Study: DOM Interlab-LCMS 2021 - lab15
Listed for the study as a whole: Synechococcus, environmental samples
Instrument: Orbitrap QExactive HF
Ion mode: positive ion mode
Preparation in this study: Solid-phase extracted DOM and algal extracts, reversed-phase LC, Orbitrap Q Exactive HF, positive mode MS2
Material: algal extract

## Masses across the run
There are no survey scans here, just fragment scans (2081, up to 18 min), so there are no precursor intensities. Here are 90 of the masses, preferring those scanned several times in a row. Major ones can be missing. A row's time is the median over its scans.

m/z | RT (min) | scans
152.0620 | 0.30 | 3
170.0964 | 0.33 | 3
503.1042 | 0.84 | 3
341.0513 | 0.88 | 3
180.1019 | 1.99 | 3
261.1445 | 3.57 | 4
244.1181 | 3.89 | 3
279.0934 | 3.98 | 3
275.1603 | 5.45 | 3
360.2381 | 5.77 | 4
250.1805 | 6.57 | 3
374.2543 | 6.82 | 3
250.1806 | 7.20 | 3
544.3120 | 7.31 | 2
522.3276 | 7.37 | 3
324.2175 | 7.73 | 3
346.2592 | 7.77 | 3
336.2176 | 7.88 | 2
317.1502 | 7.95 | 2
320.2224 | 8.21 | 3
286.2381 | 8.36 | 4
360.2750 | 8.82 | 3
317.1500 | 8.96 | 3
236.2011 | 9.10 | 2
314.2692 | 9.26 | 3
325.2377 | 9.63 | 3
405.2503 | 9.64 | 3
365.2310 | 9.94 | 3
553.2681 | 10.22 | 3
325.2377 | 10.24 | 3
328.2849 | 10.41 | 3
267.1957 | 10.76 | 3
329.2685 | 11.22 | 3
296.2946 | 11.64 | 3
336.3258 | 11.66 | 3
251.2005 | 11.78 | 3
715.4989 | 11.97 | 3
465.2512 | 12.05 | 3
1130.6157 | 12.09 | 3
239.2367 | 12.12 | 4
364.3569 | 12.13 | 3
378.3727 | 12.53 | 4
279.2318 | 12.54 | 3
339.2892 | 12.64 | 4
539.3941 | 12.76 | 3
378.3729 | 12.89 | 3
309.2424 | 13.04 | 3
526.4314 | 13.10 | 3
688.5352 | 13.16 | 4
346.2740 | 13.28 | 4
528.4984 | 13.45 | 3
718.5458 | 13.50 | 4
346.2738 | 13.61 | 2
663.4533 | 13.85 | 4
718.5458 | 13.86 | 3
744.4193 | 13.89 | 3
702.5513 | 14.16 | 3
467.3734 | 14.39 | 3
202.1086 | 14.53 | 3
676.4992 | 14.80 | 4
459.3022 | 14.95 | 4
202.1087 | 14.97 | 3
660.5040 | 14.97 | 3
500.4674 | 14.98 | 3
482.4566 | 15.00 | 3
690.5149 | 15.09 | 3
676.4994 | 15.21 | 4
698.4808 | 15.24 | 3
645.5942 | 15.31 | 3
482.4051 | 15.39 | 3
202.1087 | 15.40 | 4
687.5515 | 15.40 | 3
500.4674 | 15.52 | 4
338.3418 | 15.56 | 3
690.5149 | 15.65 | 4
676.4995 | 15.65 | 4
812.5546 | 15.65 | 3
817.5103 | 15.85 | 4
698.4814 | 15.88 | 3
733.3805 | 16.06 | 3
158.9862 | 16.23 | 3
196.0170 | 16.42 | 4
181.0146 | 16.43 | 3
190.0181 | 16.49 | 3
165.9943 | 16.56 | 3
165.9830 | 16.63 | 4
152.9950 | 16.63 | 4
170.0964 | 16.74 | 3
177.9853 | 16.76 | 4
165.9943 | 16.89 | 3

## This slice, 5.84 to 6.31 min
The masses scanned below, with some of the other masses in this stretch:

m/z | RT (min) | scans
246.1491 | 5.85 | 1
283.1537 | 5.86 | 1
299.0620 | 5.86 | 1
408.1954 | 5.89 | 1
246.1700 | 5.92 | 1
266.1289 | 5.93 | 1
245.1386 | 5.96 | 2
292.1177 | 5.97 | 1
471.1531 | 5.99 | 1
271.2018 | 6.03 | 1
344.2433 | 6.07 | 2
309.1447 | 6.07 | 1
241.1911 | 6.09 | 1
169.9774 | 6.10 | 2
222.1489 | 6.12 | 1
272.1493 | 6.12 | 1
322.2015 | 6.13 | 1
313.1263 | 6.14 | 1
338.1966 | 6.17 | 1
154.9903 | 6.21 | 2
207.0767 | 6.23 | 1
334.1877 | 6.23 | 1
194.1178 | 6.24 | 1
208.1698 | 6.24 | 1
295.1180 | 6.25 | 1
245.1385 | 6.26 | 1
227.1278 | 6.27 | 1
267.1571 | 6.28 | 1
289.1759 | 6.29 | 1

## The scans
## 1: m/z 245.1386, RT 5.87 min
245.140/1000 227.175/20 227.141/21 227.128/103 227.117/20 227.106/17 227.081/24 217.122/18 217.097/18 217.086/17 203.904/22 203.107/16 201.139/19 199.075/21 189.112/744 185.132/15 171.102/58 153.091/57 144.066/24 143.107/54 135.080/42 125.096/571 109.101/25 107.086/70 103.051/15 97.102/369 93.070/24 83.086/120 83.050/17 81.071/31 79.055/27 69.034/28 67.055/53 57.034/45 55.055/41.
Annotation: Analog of Diethyl 2-methyl-3-oxosuccinate (CCOC(=O)C(=O)C(C)C(=O)OCC); mass difference +42.0470, +C3H6. That gives C12H20O5 ([M+H]+). The scaffold is a hypothesis.
Peak assignments: 55.055 = C4H7+ | 57.034 = C3H5O+ | 67.055 = C5H7+ | 69.034 = C4H5O+ | 79.055 = C6H7+ | 81.071 = C6H9+ | 83.086 = C6H11+ | 93.070 = C7H9+ | 97.102 = C7H13+ | 107.086 = C8H11+ | 109.101 = C8H13+ | 125.096 = C8H13O+ | 135.080 = C9H11O+ | 153.091 = C9H13O2+ loss of C3H8O3 | 171.102 = C9H15O3+ loss of C3H6O2 | 189.112 = C9H17O4+ loss of C3H4O | 245.140 = C12H21O5+ (precursor)

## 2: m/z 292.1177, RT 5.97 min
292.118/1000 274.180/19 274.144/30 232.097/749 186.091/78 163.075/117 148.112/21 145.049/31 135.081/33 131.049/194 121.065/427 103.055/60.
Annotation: [M+H-H2O]+ of C15H19NO6; best candidate, uncertain: CC(=O)OC(C)C(NC(Cc1ccccc1)C(=O)O)C(=O)O. Likely class: Carboxylic acids and derivatives.
Peak assignments: 103.055 = C8H7+ | 121.065 = C8H9O+ | 131.049 = C9H7O+ | 135.081 = C9H11O+ | 145.049 = C6H9O4+ | 163.075 = C10H11O2+ | 186.091 = C12H12NO+ | 232.097 = C13H14NO3+ loss of C2H4O2 | 292.118 = C15H18NO5+ (precursor)
Ranked candidates: CC(=O)OC(C)C(NC(Cc1ccccc1)C(=O)O)C(=O)O as [M+H-H2O]+: 0.58 | COc1cc(C=CCNC(CCC(=O)O)C(=O)O)ccc1O as [M+H-H2O]+: 0.04 | COC(=O)C(Cc1ccccc1)N1CC(C(=O)O)CC1=O as [M+H]+: 0.04 | something else: 0.34

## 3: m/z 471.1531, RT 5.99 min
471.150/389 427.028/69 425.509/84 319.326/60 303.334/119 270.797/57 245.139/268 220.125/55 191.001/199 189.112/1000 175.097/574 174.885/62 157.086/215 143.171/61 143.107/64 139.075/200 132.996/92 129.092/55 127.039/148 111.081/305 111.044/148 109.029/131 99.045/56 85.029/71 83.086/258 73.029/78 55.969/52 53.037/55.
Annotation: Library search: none. Ranked ion formulas (unconfirmed): C18H31O12S+, score 0.89. If C18H31O12S+: assigned product ions: 245.139 C12H21O5+, 191.001 C6H7O5S+, 189.112 C9H17O4+, 175.097 C8H15O4+, 157.086 C8H13O3+, 143.107 C8H15O2+, 139.075 C8H11O2+, 132.996 C4H5O3S+, 129.092 C7H13O2+, 127.039 C6H7O3+, 111.081 C7H11O+, 111.044 C6H7O2+, 109.029 C6H5O2+, 99.045 C5H7O2+, 85.029 C4H5O2+, 83.086 C6H11+, 73.029 C3H5O2+.

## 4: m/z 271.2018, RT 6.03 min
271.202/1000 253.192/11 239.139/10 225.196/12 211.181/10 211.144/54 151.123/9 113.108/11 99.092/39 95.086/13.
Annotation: Best ion formula, uncertain: C14H27N2O3+. Likely class: Carboxylic acids and derivatives.
Peak assignments: 95.086 = C7H11+ | 99.092 = C5H11N2+ | 113.108 = C6H13N2+ | 151.123 = C9H15N2+ | 211.144 = C11H19N2O2+ loss of C3H8O | 211.181 = C12H23N2O+ loss of C2H4O2 | 225.196 = C13H25N2O+ loss of CH2O2 | 253.192 = C14H25N2O2+ loss of H2O | 271.202 = C14H27N2O3+ (precursor)
Ranked candidates for C14H26N2O3 [M+H]+: 6-(2-oxo-5-pentylimidazolidin-4-yl)hexanoic acid, CCCCCC1NC(=O)NC1CCCCCC(=O)O: 0.14 | something else: 0.86

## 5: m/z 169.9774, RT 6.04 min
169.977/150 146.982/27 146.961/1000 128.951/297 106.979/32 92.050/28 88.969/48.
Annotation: Reads as inorganic or metal-containing ion.

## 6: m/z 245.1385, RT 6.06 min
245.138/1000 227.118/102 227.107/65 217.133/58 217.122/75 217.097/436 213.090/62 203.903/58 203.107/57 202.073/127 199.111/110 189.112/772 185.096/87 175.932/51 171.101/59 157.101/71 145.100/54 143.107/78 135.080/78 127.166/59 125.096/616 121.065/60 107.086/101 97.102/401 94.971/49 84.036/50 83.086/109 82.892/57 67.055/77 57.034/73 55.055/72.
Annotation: C12H21O5+; most likely C12H20O5 as [M+H]+. No structure assigned.
Peak assignments: 55.055 = C4H7+ | 57.034 = C3H5O+ | 67.055 = C5H7+ | 83.086 = C6H11+ | 97.102 = C7H13+ | 107.086 = C8H11+ | 121.065 = C8H9O+ | 125.096 = C8H13O+ | 135.080 = C9H11O+ | 143.107 = C8H15O2+ | 171.101 = C9H15O3+ loss of C3H6O2 | 189.112 = C9H17O4+ loss of C3H4O | 245.138 = C12H21O5+ (precursor)

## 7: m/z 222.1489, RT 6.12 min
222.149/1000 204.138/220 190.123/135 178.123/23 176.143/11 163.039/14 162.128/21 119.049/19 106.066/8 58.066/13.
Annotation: Composition C13H20NO2+; not identified further.
Peak assignments: 58.066 = C3H8N+ | 119.049 = C8H7O+ | 162.128 = C11H16N+ loss of C2H4O2 | 176.143 = C12H18N+ loss of CH2O2 | 178.123 = C11H16NO+ loss of C2H4O | 190.123 = C12H16NO+ loss of CH4O | 204.138 = C13H18NO+ loss of H2O | 222.149 = C13H20NO2+ (precursor)

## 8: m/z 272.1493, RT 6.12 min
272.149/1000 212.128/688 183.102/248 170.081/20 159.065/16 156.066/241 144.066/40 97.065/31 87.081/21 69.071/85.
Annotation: Best ion formula, uncertain: C13H22NO5+. Likely class: Carboxylic acids and derivatives.
Peak assignments: 69.071 = C5H9+ | 97.065 = C6H9O+ | 144.066 = C6H10NO3+ | 156.066 = C7H10NO3+ | 183.102 = C10H15O3+ loss of C3H7NO2 | 212.128 = C11H18NO3+ loss of C2H4O2 | 272.149 = C13H22NO5+ (precursor)

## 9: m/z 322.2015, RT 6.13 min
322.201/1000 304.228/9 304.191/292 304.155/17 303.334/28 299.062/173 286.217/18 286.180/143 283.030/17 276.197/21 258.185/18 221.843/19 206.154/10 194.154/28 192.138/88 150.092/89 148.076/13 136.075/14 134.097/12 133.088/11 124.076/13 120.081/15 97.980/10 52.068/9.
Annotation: Composition C18H28NO4+; not identified further.
Peak assignments: 120.081 = C8H10N+ | 124.076 = C7H10NO+ | 134.097 = C9H12N+ | 136.075 = C8H10NO+ | 148.076 = C9H10NO+ | 150.092 = C9H12NO+ | 192.138 = C12H18NO+ | 194.154 = C12H20NO+ | 258.185 = C17H24NO+ loss of CH2O2 + H2O | 276.197 = C17H26NO2+ loss of CH2O2 | 286.180 = C18H24NO2+ loss of 2 H2O | 304.191 = C18H26NO3+ loss of H2O | 322.201 = C18H28NO4+ (precursor)

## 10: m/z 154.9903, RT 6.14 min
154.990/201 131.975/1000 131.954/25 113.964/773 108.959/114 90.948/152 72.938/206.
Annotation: Reads as inorganic or metal-containing ion.

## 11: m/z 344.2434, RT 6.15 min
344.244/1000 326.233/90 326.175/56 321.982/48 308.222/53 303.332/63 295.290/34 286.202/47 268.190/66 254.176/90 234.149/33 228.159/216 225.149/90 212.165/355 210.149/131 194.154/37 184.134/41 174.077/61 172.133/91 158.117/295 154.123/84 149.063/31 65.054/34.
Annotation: Composition C18H34NO5+; not identified further.
Peak assignments: 154.123 = C9H16NO+ | 158.117 = C8H16NO2+ | 172.133 = C9H18NO2+ | 174.077 = C7H12NO4+ | 184.134 = C10H18NO2+ | 194.154 = C12H20NO+ | 210.149 = C12H20NO2+ | 212.165 = C12H22NO2+ | 225.149 = C13H21O3+ | 228.159 = C12H22NO3+ | 254.176 = C14H24NO3+ loss of C4H10O2 | 286.202 = C15H28NO4+ loss of C3H6O | 308.222 = C18H30NO3+ loss of 2 H2O | 326.233 = C18H32NO4+ loss of H2O | 344.244 = C18H34NO5+ (precursor)

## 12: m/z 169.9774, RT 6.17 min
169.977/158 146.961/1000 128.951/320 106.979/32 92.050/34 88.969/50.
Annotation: Reads as inorganic or metal-containing ion.

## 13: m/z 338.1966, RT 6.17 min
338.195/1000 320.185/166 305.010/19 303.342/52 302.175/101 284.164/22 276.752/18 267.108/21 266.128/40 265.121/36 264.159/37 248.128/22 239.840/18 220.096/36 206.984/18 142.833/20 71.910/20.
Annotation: Best ion formula, uncertain: C18H28NO5+.

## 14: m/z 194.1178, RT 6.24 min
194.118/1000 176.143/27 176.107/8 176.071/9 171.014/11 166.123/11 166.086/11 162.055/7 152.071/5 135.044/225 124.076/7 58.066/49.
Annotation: [M]+ of C11H16NO2; a weak lead is (4-carboxyphenyl)methyl-trimethylazanium, C[N+](C)(C)Cc1ccc(C(=O)O)cc1 or something close to it.
Peak assignments: 58.066 = C3H8N+ | 135.044 = C8H7O2+ loss of C3H9N | 166.086 = C9H12NO2+ loss of C2H4 | 166.123 = C10H16NO+ loss of CO | 194.118 = C11H16NO2+ (precursor)
Ranked candidates for C11H16NO2 [M]+: (4-carboxyphenyl)methyl-trimethylazanium, C[N+](C)(C)Cc1ccc(C(=O)O)cc1: 0.34 | (3-carboxyphenyl)methyl-trimethylazanium, C[N+](C)(C)Cc1cccc(C(=O)O)c1: 0.06 | something else: 0.60

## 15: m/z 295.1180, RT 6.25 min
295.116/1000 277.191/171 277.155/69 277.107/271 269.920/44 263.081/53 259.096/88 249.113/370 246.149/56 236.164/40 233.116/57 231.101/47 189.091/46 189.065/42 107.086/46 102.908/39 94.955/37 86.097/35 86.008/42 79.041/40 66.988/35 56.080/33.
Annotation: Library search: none. Formula: undetermined. Mass differences fit CH2O2 to 249.113. Small ions: 107.086 C8H11+, 86.097 C5H12N+.

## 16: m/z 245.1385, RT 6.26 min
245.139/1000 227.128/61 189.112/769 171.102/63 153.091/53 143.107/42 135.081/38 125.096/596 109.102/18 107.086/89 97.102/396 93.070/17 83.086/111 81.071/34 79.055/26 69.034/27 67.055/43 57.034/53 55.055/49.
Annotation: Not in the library, but it fragments like Diethyl 2-methyl-3-oxosuccinate (CCOC(=O)C(=O)C(C)C(=O)OCC) offset by +42.0470 = +C3H6. So [M+H]+ of C12H20O5. The formula is firmer than the structure.
Peak assignments: 55.055 = C4H7+ | 57.034 = C3H5O+ | 67.055 = C5H7+ | 69.034 = C4H5O+ | 79.055 = C6H7+ | 81.071 = C6H9+ | 83.086 = C6H11+ | 93.070 = C7H9+ | 97.102 = C7H13+ | 107.086 = C8H11+ | 109.102 = C8H13+ | 125.096 = C8H13O+ | 135.081 = C9H11O+ | 153.091 = C9H13O2+ loss of C3H8O3 | 171.102 = C9H15O3+ loss of C3H6O2 | 189.112 = C9H17O4+ loss of C3H4O | 245.139 = C12H21O5+ (precursor)

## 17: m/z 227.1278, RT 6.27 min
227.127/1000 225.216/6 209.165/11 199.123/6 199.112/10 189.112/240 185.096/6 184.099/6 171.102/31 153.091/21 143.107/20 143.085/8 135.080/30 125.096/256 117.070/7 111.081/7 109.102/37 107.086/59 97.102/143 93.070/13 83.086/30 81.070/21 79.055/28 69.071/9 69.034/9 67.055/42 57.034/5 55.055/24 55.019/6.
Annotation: Composition C12H19O4+; not identified further.
Peak assignments: 55.055 = C4H7+ | 67.055 = C5H7+ | 79.055 = C6H7+ | 81.070 = C6H9+ | 83.086 = C6H11+ | 93.070 = C7H9+ | 97.102 = C7H13+ | 107.086 = C8H11+ | 109.102 = C8H13+ | 125.096 = C8H13O+ | 135.080 = C9H11O+ loss of C3H8O3 | 143.107 = C8H15O2+ loss of C4H4O2 | 153.091 = C9H13O2+ loss of C3H6O2 | 171.102 = C9H15O3+ loss of C3H4O | 189.112 = C9H17O4+ loss of C3H2 | 227.127 = C12H19O4+ (precursor)

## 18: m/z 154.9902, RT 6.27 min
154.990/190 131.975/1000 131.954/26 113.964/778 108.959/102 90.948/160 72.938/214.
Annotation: Reads as inorganic or metal-containing ion.

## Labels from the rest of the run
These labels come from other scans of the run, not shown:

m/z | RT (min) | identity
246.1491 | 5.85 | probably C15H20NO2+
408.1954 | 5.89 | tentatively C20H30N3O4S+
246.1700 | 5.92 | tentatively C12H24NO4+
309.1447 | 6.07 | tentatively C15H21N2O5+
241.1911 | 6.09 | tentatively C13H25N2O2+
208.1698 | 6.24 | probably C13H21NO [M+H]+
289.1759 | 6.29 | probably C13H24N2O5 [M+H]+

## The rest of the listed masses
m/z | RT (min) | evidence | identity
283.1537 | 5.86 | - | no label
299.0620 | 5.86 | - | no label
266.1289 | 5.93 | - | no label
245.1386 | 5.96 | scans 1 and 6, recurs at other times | probably C12H20O5 [M+H]+ (perhaps background, or a peak's tail)
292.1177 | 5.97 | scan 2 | tentatively CC(=O)OC(C)C(NC(Cc1ccccc1)C(=O)O)C(=O)O, C15H19NO6 [M+H-H2O]+
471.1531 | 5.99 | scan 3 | no label
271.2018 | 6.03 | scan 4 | tentatively C14H27N2O3+
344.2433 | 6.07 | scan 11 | C18H34NO5+
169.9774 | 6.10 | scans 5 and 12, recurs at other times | probably an inorganic or metal-containing ion (perhaps background, or a peak's tail)
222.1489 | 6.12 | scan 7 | C13H20NO2+
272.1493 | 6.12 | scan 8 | tentatively C13H22NO5+
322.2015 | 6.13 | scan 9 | C18H28NO4+
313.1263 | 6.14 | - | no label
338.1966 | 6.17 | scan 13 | tentatively C18H28NO5+
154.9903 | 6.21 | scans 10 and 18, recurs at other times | probably an inorganic or metal-containing ion (perhaps background, or a peak's tail)
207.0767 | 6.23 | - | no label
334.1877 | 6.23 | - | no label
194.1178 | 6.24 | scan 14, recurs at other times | tentatively (4-carboxyphenyl)methyl-trimethylazanium or an isomer, C11H16NO2 [M]+, usually a lab contaminant (perhaps background, or a peak's tail)
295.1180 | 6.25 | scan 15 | no label
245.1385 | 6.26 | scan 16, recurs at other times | probably C12H20O5 [M+H]+ (perhaps background, or a peak's tail)
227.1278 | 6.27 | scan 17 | C12H19O4+
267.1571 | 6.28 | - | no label